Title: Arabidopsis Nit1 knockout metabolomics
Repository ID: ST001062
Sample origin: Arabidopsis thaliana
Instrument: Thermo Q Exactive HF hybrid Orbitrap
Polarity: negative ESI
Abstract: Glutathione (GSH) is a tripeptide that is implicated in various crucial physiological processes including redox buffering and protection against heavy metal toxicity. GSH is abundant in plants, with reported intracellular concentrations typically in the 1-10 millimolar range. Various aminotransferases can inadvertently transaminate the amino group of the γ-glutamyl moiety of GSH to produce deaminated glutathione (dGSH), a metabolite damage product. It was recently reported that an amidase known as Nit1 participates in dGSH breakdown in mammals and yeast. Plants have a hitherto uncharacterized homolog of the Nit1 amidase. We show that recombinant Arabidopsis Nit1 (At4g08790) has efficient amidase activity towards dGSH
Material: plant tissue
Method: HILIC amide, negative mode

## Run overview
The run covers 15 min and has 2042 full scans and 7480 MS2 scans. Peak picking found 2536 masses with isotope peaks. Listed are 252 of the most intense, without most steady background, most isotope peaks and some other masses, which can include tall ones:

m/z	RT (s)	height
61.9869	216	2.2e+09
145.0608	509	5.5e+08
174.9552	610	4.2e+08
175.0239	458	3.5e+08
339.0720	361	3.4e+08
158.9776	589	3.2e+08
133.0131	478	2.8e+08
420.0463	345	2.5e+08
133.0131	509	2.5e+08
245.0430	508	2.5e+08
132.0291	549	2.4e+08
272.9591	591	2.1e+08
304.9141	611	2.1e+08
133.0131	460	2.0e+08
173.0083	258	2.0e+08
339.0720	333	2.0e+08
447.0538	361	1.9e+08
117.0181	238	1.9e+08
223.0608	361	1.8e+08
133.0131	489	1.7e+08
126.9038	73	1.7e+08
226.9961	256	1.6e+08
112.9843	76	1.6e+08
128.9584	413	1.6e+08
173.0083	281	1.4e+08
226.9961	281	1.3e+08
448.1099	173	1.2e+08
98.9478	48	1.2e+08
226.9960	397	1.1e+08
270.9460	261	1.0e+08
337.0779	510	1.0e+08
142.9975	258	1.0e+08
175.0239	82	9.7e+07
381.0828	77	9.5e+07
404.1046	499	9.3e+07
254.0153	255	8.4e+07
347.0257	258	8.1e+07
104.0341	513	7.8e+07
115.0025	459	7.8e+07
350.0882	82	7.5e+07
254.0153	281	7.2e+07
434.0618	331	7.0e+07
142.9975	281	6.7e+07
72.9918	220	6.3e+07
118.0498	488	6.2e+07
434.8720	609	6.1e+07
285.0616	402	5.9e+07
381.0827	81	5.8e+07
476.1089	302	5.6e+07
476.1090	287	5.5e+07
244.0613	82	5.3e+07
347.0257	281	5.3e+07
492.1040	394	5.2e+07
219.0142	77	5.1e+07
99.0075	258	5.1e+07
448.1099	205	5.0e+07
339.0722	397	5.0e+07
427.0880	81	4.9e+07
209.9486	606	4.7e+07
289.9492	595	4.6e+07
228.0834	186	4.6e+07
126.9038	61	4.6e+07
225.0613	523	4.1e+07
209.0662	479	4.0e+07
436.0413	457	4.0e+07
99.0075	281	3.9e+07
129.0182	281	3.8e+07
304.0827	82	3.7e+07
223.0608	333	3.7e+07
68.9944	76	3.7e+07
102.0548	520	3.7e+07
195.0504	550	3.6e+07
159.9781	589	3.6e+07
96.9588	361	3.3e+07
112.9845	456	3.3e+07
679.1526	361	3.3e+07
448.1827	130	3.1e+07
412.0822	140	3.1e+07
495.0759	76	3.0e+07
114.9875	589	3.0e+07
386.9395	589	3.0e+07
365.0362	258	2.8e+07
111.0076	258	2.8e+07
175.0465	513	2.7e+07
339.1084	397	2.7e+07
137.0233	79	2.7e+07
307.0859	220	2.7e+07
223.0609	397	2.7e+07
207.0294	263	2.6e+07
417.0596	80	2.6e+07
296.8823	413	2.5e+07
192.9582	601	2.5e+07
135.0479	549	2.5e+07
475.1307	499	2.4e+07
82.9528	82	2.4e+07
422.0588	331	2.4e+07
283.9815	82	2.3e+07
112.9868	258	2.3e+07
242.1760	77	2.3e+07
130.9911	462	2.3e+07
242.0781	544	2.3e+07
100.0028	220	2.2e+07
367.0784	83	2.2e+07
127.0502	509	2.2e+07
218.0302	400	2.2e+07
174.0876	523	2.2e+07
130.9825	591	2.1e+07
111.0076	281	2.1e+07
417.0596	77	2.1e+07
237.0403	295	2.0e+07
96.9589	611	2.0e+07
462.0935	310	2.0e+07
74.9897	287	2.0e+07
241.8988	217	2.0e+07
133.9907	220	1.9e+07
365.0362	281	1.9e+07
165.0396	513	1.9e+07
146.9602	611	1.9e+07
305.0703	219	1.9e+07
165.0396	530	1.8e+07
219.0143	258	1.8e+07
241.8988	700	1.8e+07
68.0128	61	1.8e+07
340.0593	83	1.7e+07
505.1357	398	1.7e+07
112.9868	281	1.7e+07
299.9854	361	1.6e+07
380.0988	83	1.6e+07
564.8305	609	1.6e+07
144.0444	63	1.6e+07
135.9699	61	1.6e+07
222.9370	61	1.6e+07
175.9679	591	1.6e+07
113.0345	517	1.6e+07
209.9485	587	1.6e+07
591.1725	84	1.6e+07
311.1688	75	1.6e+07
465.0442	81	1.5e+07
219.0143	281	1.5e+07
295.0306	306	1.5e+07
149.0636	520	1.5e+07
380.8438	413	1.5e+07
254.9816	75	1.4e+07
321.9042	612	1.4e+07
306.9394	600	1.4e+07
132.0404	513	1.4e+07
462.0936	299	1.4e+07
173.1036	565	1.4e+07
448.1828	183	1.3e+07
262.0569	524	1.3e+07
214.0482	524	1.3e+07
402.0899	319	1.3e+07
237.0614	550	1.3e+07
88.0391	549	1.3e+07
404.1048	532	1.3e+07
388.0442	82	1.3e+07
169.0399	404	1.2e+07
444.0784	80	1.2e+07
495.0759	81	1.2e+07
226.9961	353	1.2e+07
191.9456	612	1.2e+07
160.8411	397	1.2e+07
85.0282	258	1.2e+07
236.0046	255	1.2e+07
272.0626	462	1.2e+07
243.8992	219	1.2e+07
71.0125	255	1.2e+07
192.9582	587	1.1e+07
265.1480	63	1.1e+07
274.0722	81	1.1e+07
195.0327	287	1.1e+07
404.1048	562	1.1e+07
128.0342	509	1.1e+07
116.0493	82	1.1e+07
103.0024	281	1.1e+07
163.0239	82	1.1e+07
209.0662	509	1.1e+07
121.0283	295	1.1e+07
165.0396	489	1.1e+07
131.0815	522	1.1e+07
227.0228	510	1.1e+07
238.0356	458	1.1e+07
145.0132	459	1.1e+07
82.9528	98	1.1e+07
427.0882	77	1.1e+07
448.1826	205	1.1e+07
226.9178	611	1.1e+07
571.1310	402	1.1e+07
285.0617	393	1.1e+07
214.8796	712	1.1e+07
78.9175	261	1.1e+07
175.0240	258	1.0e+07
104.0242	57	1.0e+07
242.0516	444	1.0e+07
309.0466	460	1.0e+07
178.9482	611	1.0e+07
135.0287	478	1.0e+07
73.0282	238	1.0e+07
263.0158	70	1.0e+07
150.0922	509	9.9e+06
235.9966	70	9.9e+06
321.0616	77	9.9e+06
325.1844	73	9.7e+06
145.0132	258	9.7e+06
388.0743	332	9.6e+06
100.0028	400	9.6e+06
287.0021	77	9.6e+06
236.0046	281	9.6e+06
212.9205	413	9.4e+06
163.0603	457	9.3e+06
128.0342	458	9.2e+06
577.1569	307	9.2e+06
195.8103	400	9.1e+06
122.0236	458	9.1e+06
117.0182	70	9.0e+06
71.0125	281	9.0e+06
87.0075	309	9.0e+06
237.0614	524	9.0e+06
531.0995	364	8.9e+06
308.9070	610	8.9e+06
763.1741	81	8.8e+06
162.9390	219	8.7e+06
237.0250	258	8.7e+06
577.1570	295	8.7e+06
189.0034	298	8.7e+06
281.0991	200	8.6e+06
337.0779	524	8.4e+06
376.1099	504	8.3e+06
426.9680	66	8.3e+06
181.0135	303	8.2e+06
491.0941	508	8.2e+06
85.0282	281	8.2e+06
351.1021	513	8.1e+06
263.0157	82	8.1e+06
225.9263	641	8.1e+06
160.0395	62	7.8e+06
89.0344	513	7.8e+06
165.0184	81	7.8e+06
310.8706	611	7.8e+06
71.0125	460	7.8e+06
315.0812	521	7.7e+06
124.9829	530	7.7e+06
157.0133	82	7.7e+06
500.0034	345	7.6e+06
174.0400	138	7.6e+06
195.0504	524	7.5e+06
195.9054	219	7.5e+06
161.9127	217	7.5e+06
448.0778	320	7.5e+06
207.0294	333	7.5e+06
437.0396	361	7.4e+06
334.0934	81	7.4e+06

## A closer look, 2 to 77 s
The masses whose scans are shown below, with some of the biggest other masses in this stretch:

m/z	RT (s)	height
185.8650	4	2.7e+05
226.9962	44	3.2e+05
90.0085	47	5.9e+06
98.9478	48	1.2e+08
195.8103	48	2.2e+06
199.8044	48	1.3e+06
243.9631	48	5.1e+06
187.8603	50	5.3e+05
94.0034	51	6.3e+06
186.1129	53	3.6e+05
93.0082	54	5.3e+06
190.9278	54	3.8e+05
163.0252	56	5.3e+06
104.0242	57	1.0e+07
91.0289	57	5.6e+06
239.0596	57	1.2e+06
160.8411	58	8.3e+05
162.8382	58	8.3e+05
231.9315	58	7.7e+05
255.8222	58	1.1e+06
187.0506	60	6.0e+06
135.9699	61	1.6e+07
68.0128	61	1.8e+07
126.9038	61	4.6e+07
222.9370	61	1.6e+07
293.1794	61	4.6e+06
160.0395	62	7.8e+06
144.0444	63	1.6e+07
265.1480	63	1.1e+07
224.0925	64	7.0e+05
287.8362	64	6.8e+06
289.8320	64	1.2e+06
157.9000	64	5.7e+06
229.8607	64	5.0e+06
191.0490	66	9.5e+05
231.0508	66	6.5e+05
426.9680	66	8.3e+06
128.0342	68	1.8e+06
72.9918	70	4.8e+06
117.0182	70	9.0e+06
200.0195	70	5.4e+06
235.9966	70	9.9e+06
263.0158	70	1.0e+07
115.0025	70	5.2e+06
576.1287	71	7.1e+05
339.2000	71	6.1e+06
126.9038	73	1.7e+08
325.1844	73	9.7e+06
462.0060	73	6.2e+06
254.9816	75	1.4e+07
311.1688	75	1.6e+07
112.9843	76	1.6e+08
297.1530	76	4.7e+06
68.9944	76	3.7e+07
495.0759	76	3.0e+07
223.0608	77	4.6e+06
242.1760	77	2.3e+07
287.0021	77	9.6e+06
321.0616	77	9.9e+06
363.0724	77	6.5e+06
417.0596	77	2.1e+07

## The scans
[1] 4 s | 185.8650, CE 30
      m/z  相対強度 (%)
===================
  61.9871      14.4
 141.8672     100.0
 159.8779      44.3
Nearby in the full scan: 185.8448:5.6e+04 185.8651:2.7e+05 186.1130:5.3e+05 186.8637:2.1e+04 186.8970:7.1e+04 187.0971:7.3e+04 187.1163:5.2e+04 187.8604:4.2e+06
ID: Likely inorganic or metal-containing ion. Confidence 0.80. The spectrum may be mixed.

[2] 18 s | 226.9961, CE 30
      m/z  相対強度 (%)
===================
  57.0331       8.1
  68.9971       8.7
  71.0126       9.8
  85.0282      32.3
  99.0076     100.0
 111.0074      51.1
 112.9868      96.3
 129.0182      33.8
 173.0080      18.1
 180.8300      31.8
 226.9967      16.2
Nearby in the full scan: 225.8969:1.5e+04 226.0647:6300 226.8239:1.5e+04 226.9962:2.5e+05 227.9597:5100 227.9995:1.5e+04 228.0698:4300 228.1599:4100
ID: C6H8ClO7-; most likely C6H9ClO7 as [M-H]-. No structure assigned. Confidence 0.79.
Peak assignments:
  57.0331 C3H5O-
  68.9971 C3HO2-
  71.0126 C3H3O2-
  85.0282 C4H5O2-
  99.0076 C4H3O3-
  111.0074 C5H3O3-
  112.9868 C4HO4-
  129.0182 C5H5O4- (loss of CH3ClO3)
  173.0080 C6H5O6-
  226.9967 C6H8ClO7- precursor
Structure candidates, most likely first:
  O=C1OC(C(O)CO)C2(O)OC12O as [M+Cl]-: 8%
  5-[(1S)-1,2-dihydroxyethyl]-4-hydroperoxyoxolane-2,3-dione, O=C1OC(C(O)CO)C(OO)C1=O as [M+Cl]-: 7%
  5-[(1S)-1,2-dihydroxyethyl]-3,3-dihydroxyoxolane-2,4-dione, O=C1OC(C(O)CO)C(=O)C1(O)O as [M+Cl]-: 6%
  O=C(O)C(O)C(O)C(Cl)C(O)C(=O)O as [M-H]- (in silico): 4%
  not listed: 75%

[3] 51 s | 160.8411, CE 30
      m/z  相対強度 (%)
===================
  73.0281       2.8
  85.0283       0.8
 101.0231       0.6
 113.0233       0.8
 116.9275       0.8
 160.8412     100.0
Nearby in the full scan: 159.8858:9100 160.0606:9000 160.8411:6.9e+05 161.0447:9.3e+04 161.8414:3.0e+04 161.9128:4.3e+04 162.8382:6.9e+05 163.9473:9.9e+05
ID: Likely inorganic or metal-containing ion. A better scan would help confirm this. Confidence 0.74.

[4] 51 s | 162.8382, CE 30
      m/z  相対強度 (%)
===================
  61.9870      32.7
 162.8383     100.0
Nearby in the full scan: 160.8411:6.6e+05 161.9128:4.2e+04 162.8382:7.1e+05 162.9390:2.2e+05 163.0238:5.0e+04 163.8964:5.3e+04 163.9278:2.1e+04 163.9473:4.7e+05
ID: Likely inorganic or metal-containing ion. A better scan would help confirm this. Confidence 0.78.

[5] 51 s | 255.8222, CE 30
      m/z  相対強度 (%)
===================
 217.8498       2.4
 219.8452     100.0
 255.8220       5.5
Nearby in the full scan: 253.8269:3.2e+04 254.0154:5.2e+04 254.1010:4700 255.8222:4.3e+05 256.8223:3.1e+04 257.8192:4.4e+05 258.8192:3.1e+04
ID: Likely inorganic or metal-containing ion. A better scan would help confirm this. Confidence 0.78.

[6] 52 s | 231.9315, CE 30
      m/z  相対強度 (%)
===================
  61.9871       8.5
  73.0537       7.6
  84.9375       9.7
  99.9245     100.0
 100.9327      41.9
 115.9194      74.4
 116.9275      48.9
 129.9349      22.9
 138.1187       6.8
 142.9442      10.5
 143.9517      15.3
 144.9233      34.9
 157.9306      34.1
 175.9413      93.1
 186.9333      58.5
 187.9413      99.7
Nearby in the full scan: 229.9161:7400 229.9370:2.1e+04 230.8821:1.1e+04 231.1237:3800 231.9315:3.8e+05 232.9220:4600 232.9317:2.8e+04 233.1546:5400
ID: Likely inorganic or metal-containing ion. Confidence 0.80.

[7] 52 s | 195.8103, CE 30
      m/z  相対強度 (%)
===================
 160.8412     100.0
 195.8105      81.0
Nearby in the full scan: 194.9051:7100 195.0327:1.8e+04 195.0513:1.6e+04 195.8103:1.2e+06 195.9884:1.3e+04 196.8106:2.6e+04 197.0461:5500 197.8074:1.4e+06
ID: Likely inorganic or metal-containing ion. Confidence 0.80.

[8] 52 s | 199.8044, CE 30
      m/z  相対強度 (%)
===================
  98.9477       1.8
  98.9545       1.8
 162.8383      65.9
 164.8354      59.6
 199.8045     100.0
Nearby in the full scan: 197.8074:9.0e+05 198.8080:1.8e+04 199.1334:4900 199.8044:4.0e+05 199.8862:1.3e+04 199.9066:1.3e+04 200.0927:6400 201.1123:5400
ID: Likely inorganic or metal-containing ion. A better scan would help confirm this. Confidence 0.78.

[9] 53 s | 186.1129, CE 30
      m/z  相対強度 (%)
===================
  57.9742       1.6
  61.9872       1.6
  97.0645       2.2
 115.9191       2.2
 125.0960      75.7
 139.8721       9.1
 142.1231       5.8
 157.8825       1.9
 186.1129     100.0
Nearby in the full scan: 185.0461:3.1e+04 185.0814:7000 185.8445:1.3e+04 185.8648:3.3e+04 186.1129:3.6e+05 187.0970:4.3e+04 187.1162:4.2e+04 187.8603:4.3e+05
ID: Tentatively 9-amino-9-oxononanoic acid, NC(=O)CCCCCCCC(=O)O (C9H17NO3, [M-H]-). Confidence 0.59.
Peak assignments:
  125.0960 C8H13O- (loss of CH3NO2)
  142.1231 C8H16NO- (loss of CO2)
  186.1129 C9H16NO3- precursor
Structure candidates for C9H17NO3 [M-H]-, most likely first:
  9-amino-9-oxononanoic acid, NC(=O)CCCCCCCC(=O)O: 59%
  3-(2-amino-2-oxoethyl)-5-methylhexanoic acid, CC(C)CC(CC(N)=O)CC(=O)O: 4%
  not listed: 37%

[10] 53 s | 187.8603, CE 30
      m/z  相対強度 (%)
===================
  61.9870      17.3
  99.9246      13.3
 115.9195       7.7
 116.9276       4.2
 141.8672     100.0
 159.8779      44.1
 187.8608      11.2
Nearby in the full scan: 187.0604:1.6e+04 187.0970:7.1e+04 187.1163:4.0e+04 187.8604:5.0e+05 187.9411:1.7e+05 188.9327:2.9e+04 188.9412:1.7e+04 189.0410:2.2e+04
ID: Likely inorganic or metal-containing ion. Confidence 0.80.

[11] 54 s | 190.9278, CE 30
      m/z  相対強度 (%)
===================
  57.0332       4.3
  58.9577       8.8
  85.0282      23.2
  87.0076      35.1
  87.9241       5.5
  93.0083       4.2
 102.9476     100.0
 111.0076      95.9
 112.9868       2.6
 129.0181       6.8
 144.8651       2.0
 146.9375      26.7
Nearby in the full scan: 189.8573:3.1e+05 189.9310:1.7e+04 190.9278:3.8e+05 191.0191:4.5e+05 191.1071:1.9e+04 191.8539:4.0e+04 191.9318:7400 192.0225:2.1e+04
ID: Likely inorganic or metal-containing ion. Confidence 0.80. The spectrum may be mixed.

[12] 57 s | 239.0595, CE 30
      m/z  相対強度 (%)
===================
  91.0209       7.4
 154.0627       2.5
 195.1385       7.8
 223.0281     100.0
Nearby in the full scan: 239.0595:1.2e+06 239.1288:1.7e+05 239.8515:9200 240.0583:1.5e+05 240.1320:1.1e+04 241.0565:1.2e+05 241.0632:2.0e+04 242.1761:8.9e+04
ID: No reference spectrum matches. Tentative formulas, best first: C8H15O6S-, score 0.69. The first would be C8H16O6S as [M-H]-. Under C8H15O6S-: fragment formulas: 223.0281 C7H11O6S-, 91.0209 C3H7OS-.

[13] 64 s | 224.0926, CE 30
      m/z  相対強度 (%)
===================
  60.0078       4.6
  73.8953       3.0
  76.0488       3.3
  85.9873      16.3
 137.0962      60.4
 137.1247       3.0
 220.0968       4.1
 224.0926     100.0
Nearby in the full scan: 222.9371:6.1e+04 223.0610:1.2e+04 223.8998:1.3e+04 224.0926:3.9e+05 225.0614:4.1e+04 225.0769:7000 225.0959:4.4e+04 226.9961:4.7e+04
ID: Ion formula probably C11H14NO4-. Confidence 0.72.
Peak assignments:
  60.0078 CH2NO2-
  85.9873 C2NO3-
  137.0962 C9H13O- (loss of C2HNO3)
  224.0926 C11H14NO4- precursor

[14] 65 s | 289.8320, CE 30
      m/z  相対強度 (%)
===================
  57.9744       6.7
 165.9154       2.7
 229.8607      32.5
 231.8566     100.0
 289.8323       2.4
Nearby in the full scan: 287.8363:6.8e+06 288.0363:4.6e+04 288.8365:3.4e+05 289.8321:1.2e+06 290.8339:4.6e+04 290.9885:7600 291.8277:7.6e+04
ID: Likely inorganic or metal-containing ion. Confidence 0.80.

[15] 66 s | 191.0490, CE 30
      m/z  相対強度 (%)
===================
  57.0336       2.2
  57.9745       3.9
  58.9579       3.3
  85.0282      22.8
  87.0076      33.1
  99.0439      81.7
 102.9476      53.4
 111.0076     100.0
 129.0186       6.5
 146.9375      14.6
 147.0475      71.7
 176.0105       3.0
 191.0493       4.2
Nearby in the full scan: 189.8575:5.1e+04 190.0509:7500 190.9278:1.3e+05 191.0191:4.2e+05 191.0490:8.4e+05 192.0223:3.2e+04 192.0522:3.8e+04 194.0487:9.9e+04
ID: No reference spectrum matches. Formula: undetermined. Fragments with one fitting formula: 87.0076 C3H3O3-.

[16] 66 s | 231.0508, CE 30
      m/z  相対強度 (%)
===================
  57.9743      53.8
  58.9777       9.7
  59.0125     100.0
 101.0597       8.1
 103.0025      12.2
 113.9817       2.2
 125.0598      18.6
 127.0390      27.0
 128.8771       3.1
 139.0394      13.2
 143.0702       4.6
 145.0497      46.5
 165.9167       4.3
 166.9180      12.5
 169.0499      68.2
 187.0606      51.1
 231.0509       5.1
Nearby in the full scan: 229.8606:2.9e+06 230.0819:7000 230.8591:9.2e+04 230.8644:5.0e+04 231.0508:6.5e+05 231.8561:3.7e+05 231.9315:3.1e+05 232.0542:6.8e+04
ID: C9H11O7-; most likely C9H12O7 as [M-H]-. No structure assigned. Confidence 0.85.
Peak assignments:
  59.0125 C2H3O2-
  101.0597 C5H9O2-
  103.0025 C3H3O4-
  125.0598 C7H9O2-
  127.0390 C6H7O3-
  139.0394 C7H7O3- (loss of C2H4O4)
  143.0702 C7H11O3- (loss of C2O4)
  145.0497 C6H9O4- (loss of C3H2O3)
  169.0499 C8H9O4- (loss of CH2O3)
  187.0606 C8H11O5- (loss of CO2)
  231.0509 C9H11O7- precursor
Structure candidates for C9H12O7 [M-H]-, most likely first:
  3-hydroxy-5-oxooxocane-2,3-dicarboxylic acid, O=C1CCCOC(C(=O)O)C(O)(C(=O)O)C1: 6%
  O=C(O)CCCCC(=O)OC(=O)CC(=O)O (in silico): 4%
  not listed: 90%

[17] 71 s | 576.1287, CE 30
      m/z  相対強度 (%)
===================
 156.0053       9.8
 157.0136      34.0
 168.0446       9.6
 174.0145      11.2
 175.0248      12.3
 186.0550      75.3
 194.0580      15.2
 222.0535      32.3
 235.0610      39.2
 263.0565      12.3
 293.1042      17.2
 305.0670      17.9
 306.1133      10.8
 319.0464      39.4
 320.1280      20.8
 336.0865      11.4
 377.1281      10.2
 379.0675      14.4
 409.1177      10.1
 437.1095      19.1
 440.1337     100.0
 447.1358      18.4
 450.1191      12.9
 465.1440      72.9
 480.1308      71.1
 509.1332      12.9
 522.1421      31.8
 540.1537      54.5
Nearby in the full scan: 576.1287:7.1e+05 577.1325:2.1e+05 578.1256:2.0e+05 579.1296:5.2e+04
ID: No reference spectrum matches. Tentative formulas, best first: C31H22ClF3N3O3-, score 0.43.

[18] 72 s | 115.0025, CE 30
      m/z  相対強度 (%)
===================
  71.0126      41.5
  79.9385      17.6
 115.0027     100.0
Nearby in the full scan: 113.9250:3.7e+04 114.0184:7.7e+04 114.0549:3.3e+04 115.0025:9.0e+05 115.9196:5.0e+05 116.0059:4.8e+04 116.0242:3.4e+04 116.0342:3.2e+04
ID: Tentatively Fumaric acid, O=C(O)C=CC(=O)O (C4H4O4, [M-H]-). A better scan would help confirm this. Confidence 0.62.
Peak assignments:
  71.0126 C3H3O2- (loss of CO2)
  115.0027 C4H3O4- precursor
Structure candidates for C4H4O4 [M-H]-, most likely first:
  Fumaric acid, O=C(O)C=CC(=O)O: 62%
  not listed: 38%

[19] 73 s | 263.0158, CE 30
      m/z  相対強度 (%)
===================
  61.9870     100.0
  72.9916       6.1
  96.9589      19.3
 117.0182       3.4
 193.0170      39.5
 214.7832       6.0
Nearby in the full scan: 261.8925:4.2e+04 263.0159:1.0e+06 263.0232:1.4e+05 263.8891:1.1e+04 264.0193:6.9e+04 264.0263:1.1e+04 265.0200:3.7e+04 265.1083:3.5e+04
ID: Likely inorganic or metal-containing ion. A better scan would help confirm this. Confidence 0.78.

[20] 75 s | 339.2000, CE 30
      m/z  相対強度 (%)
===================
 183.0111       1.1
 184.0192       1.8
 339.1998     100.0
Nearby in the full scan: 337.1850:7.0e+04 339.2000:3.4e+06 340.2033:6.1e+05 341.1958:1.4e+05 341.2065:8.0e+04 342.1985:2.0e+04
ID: C19H31O3S-; most likely C19H32O3S as [M-H]-. No structure assigned. Confidence 0.87.
Peak assignments:
  183.0111 C8H7O3S-
  339.1998 C19H31O3S- precursor

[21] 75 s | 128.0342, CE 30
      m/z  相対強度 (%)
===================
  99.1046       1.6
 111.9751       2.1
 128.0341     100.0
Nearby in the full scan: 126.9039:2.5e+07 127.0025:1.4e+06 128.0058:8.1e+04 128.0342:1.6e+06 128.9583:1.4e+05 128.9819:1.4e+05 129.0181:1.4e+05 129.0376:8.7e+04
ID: Ion formula probably C5H6NO3-. A better scan would help confirm this.

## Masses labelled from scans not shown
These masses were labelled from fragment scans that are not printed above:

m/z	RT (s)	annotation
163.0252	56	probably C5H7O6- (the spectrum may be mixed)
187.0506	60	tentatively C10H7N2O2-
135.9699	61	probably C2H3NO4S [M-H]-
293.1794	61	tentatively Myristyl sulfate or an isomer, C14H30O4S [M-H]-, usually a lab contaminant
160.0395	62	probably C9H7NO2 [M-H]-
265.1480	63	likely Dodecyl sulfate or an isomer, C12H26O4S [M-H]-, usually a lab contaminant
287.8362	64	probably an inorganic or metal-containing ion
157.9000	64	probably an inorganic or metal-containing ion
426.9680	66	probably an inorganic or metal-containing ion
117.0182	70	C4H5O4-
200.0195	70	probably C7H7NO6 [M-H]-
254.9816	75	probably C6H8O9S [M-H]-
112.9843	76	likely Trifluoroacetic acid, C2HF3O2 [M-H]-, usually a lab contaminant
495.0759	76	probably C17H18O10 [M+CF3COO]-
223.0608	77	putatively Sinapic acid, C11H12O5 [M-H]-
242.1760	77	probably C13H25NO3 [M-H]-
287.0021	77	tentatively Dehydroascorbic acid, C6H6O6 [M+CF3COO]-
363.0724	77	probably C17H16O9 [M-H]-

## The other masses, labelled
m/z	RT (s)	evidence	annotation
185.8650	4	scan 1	probably an inorganic or metal-containing ion
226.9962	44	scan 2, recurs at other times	probably C6H9ClO7 [M-H]- (perhaps background, or a peak's tail)
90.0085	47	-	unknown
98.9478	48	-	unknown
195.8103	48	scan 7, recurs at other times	probably an inorganic or metal-containing ion (perhaps background, or a peak's tail)
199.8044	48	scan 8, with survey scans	probably an isotope peak of 197.8074
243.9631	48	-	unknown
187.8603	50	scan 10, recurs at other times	probably an inorganic or metal-containing ion (perhaps background, or a peak's tail)
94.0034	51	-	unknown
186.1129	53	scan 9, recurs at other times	tentatively 9-amino-9-oxononanoic acid, C9H17NO3 [M-H]- (perhaps background, or a peak's tail)
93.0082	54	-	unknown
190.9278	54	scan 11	probably an inorganic or metal-containing ion
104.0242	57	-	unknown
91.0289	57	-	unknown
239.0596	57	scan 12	unknown
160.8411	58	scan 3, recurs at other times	probably an inorganic or metal-containing ion (perhaps background, or a peak's tail)
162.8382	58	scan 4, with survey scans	probably an isotope peak of 160.8411
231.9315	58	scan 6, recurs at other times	probably an inorganic or metal-containing ion (perhaps background, or a peak's tail)
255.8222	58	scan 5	probably an inorganic or metal-containing ion
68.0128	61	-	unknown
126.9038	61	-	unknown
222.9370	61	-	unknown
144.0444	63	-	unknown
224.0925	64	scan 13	tentatively C11H14NO4-
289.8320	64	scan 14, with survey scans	probably an isotope peak of 287.8362
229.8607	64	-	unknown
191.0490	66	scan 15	unknown
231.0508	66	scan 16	probably C9H12O7 [M-H]-
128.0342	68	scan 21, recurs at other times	tentatively C5H6NO3- (perhaps background, or a peak's tail)
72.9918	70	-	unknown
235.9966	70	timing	probably [M+Cl]- of the molecule that gives 200.0195 (C7H7NO6)
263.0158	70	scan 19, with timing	probably [M+NO3]- of the molecule that gives 200.0195 (C7H7NO6)
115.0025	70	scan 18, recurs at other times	tentatively Fumaric acid, C4H4O4 [M-H]- (perhaps background, or a peak's tail)
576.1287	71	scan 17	unknown
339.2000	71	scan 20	probably C19H32O3S [M-H]-
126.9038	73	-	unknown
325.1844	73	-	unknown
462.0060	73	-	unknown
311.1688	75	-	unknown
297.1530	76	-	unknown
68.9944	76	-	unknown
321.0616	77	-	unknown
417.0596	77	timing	probably [M+Cl]- of the molecule that gives 495.0759 (C17H18O10)

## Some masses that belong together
- At 70 s, 3 masses probably come from one molecule, C7H7NO6: 200.0195 [M-H]-, 235.9966 [M+Cl]- and 263.0158 [M+NO3]-.
- At 76 s, 2 masses probably come from one molecule, C17H18O10: 495.0759 [M+CF3COO]- and 417.0596 [M+Cl]-.